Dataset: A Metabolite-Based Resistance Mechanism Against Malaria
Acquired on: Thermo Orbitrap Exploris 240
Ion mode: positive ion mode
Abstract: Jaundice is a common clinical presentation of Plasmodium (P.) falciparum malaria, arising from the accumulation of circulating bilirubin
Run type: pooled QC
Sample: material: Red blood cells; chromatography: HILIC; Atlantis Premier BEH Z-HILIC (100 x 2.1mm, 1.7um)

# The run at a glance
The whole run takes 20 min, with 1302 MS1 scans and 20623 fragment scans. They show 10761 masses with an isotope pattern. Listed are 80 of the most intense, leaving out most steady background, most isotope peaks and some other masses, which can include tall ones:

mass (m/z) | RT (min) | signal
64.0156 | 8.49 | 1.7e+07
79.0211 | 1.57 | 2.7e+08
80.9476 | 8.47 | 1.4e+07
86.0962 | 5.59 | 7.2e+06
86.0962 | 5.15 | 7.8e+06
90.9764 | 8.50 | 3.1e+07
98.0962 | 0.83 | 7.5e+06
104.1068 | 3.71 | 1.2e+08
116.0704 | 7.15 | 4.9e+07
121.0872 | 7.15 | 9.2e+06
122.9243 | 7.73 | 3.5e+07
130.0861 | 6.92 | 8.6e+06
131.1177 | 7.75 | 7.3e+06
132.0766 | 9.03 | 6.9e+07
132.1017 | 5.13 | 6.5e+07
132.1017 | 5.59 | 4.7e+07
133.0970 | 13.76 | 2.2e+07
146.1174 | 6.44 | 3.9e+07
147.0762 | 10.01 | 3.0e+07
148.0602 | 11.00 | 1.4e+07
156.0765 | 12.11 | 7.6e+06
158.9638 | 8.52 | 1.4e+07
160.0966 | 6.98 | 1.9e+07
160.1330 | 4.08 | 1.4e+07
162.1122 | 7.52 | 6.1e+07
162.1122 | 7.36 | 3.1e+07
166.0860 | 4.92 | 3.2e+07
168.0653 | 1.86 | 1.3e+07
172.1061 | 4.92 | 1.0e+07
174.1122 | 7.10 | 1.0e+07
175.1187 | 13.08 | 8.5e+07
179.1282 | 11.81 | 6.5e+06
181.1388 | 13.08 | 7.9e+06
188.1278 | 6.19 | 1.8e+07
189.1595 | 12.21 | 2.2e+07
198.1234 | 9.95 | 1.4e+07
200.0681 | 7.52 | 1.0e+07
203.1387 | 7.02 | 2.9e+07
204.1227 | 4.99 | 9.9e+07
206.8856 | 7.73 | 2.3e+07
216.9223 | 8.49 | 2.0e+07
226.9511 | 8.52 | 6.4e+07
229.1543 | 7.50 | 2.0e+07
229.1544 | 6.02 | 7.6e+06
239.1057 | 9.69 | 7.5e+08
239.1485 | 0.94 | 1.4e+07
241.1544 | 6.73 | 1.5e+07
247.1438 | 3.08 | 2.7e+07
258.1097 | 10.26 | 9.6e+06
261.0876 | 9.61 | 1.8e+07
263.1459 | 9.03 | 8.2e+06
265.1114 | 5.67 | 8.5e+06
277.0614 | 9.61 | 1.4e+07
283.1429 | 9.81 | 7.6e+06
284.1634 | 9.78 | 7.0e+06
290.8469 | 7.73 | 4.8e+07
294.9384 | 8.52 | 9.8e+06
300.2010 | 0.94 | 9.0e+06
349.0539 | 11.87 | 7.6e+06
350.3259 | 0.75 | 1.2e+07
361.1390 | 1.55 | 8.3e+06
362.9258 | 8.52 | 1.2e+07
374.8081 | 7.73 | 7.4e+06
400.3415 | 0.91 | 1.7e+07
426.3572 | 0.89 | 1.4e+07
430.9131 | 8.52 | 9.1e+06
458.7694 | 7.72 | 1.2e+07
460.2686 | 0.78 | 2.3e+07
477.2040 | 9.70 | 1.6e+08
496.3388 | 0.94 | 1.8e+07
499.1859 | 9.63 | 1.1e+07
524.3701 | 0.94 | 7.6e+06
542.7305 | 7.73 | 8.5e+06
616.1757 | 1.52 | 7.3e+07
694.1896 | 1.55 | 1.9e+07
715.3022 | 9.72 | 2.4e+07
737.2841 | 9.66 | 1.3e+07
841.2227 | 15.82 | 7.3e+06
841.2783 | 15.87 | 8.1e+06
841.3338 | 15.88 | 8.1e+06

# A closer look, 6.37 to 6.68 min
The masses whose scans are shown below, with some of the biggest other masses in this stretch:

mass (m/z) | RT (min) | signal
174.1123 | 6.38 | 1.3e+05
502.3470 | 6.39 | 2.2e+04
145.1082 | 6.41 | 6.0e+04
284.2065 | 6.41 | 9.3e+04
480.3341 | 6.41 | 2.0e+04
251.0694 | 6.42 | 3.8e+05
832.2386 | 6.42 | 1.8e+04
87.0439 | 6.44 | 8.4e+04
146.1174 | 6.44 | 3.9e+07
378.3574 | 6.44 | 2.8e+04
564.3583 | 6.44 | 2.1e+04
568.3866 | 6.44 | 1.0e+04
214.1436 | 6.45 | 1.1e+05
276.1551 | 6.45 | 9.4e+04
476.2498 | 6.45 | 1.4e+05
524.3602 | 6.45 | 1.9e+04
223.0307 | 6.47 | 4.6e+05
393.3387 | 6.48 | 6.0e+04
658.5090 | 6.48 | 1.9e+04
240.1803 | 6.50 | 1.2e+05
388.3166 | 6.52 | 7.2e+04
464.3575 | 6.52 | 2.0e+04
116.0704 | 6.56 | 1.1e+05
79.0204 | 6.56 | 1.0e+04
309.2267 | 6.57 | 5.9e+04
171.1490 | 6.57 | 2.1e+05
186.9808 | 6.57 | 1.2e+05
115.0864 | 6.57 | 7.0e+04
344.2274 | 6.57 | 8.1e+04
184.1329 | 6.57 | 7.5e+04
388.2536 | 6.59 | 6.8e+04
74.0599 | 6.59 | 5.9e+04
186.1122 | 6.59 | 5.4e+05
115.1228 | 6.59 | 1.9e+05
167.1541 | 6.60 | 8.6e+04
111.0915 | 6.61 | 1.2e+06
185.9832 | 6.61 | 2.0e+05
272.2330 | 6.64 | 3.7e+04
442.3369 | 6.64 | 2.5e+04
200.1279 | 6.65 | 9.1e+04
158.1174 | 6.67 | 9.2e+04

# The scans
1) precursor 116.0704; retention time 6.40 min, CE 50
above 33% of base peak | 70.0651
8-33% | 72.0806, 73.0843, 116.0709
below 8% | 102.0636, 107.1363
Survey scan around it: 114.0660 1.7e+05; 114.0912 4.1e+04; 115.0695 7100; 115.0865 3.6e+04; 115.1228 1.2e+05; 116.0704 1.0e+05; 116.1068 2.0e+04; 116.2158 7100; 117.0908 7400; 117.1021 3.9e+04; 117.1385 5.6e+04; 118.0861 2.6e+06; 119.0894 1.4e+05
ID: Proline, O=C(O)C1CCCN1; C5H9NO2, [M+H]+. No standard was run. Estimated probability 0.95. Likely class: Carboxylic acids and derivatives.
Chance of each structure for C5H9NO2 [M+H]+:
- Proline, O=C(O)C1CCCN1 0.95
- not listed 0.05
Peak assignments:
- 116.0709 = precursor
- 72.0806 = C4H10N+
- 70.0651 = C4H8N+ pyrrolinium (proline/pyrrolidine immonium)

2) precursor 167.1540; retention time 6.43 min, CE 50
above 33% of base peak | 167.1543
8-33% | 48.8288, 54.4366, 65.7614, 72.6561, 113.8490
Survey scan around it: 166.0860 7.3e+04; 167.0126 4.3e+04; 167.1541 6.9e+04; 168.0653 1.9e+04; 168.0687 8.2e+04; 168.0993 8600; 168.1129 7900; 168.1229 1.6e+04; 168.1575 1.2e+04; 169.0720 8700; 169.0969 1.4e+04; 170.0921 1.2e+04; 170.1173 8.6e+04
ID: Tentative composition C10H19N2+. A better scan would help confirm this.

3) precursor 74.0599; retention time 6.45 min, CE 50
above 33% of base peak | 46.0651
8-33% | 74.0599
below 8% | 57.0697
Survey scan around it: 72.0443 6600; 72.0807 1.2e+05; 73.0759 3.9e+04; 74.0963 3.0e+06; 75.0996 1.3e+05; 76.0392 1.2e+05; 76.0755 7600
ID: C3H8NO+; most likely C3H7NO as [M+H]+. No structure assigned. Estimated probability 0.98. The spectrum may be mixed.
Chance of each structure for C3H7NO [M+H]+:
- Dimethylformamide, CN(C)C=O 0.49
- N-Methylacetamide, CNC(C)=O 0.11
- not listed 0.40
Peak assignments:
- 74.0599 = precursor
- 46.0651 = C2H8N+

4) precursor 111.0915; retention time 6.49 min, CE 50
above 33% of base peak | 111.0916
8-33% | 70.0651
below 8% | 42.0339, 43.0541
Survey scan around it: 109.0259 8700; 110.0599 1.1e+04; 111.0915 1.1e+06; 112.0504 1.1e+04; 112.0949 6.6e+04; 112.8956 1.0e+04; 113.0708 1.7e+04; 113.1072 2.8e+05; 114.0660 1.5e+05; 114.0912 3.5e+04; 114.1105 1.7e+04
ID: Composition C6H11N2+; not identified further. Estimated probability 0.99.
Peak assignments:
- 111.0916 = precursor
- 70.0651 = C4H8N+
- 43.0541 = C3H7+
- 42.0339 = C2H4N+

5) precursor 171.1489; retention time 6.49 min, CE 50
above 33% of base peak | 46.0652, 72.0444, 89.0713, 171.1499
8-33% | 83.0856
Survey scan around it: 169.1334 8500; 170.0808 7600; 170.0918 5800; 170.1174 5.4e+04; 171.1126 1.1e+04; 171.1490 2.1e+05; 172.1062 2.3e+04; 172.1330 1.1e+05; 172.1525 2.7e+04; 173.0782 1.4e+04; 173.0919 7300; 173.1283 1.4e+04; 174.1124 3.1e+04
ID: 3-Cyclohexyl-1,1-dimethylurea, CN(C)C(=O)NC1CCCCC1; C9H18N2O, [M+H]+. No standard was run. Estimated probability 0.92.
Chance of each structure for C9H18N2O [M+H]+:
- 3-Cyclohexyl-1,1-dimethylurea, CN(C)C(=O)NC1CCCCC1 0.92
- not listed 0.08
Peak assignments:
- 171.1499 = precursor
- 89.0713 = C3H9N2O+
- 83.0856 = C6H11+ (piece *C1CCCCC1)
- 72.0444 = C3H6NO+
- 46.0652 = C2H8N+

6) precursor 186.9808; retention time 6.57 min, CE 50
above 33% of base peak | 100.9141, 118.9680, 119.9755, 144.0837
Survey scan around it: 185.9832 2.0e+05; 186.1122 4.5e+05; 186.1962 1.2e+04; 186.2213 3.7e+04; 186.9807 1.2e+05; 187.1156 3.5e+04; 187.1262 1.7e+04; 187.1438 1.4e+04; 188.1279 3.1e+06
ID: Likely inorganic or metal-containing ion. Estimated probability 0.65.

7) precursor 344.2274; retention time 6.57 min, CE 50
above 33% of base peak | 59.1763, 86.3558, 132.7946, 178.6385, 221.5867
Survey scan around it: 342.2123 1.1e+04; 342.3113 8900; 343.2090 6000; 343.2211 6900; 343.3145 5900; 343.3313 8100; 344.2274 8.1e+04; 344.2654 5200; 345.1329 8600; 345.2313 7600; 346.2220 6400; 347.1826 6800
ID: Tentative composition C14H34NO8+. A better scan would help confirm this. Some main peaks are unassigned, so the spectrum may be mixed.

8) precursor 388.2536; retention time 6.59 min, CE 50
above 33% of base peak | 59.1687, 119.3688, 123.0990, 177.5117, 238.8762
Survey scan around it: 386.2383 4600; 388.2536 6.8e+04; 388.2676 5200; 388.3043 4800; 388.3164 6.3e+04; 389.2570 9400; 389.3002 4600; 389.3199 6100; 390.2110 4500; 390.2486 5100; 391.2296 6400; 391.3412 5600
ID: Tentative composition C16H38NO9+. A better scan would help confirm this. Some main peaks are unassigned, so the spectrum may be mixed. The spectrum may be mixed.

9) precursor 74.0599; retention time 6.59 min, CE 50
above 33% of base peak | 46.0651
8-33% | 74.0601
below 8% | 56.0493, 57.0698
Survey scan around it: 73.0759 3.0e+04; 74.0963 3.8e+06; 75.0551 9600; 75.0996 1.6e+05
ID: C3H8NO+; most likely C3H7NO as [M+H]+. No structure assigned. Estimated probability 0.98. The spectrum may be mixed.
Chance of each structure for C3H7NO [M+H]+:
- Dimethylformamide, CN(C)C=O 0.49
- N-Methylacetamide, CNC(C)=O 0.11
- not listed 0.40
Peak assignments:
- 74.0601 = precursor
- 56.0493 = C3H6N+
- 46.0651 = C2H8N+

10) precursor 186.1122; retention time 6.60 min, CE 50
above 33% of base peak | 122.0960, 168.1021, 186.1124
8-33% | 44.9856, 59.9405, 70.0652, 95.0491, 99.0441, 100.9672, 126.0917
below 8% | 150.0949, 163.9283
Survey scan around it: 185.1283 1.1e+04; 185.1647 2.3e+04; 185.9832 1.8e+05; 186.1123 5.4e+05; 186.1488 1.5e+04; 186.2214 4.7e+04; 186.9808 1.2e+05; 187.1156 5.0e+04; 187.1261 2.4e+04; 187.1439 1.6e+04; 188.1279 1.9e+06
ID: C9H16NO3+; most likely C9H15NO3 as [M+H]+. No structure assigned. Estimated probability 0.95.
Chance of each structure for C9H15NO3 [M+H]+:
- CC1(O)CN2CCCC2C1C(=O)O 0.23
- Otonecine, CN1CC=C(CO)C(=O)C(O)CC1 0.04
- not listed 0.73
Peak assignments:
- 186.1124 = precursor
- 168.1021 = C9H14NO2+
- 126.0917 = C7H12NO+
- 122.0960 = C8H12N+
- 99.0441 = C5H7O2+
- 95.0491 = C6H7O+
- 70.0652 = C4H8N+

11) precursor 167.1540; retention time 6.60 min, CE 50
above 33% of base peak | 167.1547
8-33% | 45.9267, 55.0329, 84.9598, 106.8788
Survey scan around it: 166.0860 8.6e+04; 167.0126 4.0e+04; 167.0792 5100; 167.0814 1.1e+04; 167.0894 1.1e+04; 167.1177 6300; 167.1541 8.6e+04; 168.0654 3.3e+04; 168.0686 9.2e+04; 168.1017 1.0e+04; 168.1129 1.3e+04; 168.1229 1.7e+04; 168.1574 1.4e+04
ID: Tentative composition C10H19N2+. A better scan would help confirm this.

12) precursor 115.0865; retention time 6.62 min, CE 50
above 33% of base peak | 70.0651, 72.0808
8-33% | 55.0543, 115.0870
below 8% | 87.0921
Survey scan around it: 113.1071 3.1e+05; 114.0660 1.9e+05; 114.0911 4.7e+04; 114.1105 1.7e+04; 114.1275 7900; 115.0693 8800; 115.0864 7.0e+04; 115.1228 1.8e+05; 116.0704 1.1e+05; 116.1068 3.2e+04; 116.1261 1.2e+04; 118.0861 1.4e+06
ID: C5H11N2O+; most likely C5H10N2O as [M+H]+. No structure assigned. Estimated probability 0.90. The spectrum may be mixed.
Peak assignments:
- 115.0870 = precursor
- 87.0921 = C4H11N2+
- 72.0808 = C4H10N+
- 70.0651 = C4H8N+
- 55.0543 = C4H7+

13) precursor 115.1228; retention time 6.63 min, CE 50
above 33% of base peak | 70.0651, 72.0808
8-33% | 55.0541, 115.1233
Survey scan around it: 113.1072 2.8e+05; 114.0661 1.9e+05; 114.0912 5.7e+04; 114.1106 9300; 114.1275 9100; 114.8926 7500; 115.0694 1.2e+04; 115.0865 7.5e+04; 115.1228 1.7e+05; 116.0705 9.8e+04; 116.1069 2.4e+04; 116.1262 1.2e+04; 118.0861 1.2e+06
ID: C6H15N2+; most likely C6H14N2 as [M+H]+. No structure assigned. Estimated probability 0.74.
Chance of each structure for C6H14N2 [M+H]+:
- 2,4,5-trimethylimidazolidine, CC1NC(C)C(C)N1 0.05
- 2-methyl-1,3-diazepane, CC1NCCCCN1 0.04
- N'-ethenylbutane-1,4-diamine, C=CNCCCCN 0.04
- 2-(aziridin-1-yl)-2-methylpropan-1-amine, CC(C)(CN)N1CC1 0.03
- not listed 0.84
Peak assignments:
- 115.1233 = precursor
- 72.0808 = C4H10N+
- 70.0651 = C4H8N+
- 55.0541 = C4H7+

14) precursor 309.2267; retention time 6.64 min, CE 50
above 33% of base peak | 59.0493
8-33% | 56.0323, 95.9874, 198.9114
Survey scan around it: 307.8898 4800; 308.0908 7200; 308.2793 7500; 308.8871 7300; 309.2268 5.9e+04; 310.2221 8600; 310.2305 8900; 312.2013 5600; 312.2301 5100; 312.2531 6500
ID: Composition C15H33O6+; not identified further. Estimated probability 0.93.
Chance of each structure for C15H32O6 [M+H]+:
- PPG (5), CC(O)COC(C)COC(C)COC(C)COC(C)CO 0.42
- not listed 0.58
Peak assignments:
- 59.0493 = C3H7O+

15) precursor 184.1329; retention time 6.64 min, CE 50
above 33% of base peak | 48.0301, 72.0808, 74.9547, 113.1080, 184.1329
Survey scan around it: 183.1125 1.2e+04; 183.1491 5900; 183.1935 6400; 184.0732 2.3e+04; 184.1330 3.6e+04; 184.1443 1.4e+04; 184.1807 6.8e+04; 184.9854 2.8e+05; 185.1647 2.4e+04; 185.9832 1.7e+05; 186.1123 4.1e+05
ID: C10H18NO2+; most likely C10H17NO2 as [M+H]+. No structure assigned. Some main peaks are unassigned, so the spectrum may be mixed. The spectrum may be mixed.

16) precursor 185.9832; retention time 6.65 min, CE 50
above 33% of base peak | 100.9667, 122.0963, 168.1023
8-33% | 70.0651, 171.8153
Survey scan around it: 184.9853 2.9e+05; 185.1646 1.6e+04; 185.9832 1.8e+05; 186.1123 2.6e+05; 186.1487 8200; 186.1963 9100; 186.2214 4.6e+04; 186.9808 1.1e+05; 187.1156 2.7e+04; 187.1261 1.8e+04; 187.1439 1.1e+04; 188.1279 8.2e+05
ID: Likely inorganic or metal-containing ion. A better scan would help confirm this. Estimated probability 0.78. The spectrum may be mixed.

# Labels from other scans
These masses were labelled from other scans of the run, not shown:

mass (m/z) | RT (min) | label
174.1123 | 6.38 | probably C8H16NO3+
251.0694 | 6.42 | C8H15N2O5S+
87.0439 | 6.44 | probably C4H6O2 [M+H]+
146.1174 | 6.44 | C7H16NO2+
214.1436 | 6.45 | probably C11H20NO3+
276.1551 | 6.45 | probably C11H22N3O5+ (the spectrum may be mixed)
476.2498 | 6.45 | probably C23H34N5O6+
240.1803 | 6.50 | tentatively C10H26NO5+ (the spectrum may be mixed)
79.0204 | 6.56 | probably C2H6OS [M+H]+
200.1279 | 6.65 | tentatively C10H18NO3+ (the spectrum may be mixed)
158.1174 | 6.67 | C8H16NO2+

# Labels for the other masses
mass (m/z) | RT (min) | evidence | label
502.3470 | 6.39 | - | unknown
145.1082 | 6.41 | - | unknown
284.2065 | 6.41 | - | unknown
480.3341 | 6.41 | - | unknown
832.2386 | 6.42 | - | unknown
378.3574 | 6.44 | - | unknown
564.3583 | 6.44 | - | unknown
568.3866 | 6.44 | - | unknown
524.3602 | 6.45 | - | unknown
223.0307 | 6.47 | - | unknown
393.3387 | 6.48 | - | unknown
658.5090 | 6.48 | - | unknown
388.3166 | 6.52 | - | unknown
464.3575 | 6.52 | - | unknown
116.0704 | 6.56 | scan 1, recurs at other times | Proline, C5H9NO2 [M+H]+ (perhaps background, or a peak's tail)
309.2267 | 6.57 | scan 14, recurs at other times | C15H33O6+ (perhaps background, or a peak's tail)
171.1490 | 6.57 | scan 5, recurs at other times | 3-Cyclohexyl-1,1-dimethylurea, C9H18N2O [M+H]+ (perhaps background, or a peak's tail)
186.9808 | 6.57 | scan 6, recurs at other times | probably an inorganic or metal-containing ion (perhaps background, or a peak's tail)
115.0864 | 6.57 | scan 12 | probably C5H10N2O [M+H]+ (the spectrum may be mixed)
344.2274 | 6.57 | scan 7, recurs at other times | tentatively C14H34NO8+ (the spectrum may be mixed) (perhaps background, or a peak's tail)
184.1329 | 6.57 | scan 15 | probably C10H17NO2 [M+H]+ (the spectrum may be mixed)
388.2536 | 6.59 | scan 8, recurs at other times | tentatively C16H38NO9+ (the spectrum may be mixed) (perhaps background, or a peak's tail)
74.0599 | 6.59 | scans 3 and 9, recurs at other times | probably C3H7NO [M+H]+ (the spectrum may be mixed) (perhaps background, or a peak's tail)
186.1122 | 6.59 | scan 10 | probably C9H15NO3 [M+H]+
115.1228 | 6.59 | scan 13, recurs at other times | probably C6H14N2 [M+H]+ (perhaps background, or a peak's tail)
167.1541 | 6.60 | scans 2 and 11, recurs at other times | tentatively C10H19N2+ (perhaps background, or a peak's tail)
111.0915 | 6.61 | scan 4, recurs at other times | C6H11N2+ (perhaps background, or a peak's tail)
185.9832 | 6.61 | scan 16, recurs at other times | probably an inorganic or metal-containing ion (perhaps background, or a peak's tail)
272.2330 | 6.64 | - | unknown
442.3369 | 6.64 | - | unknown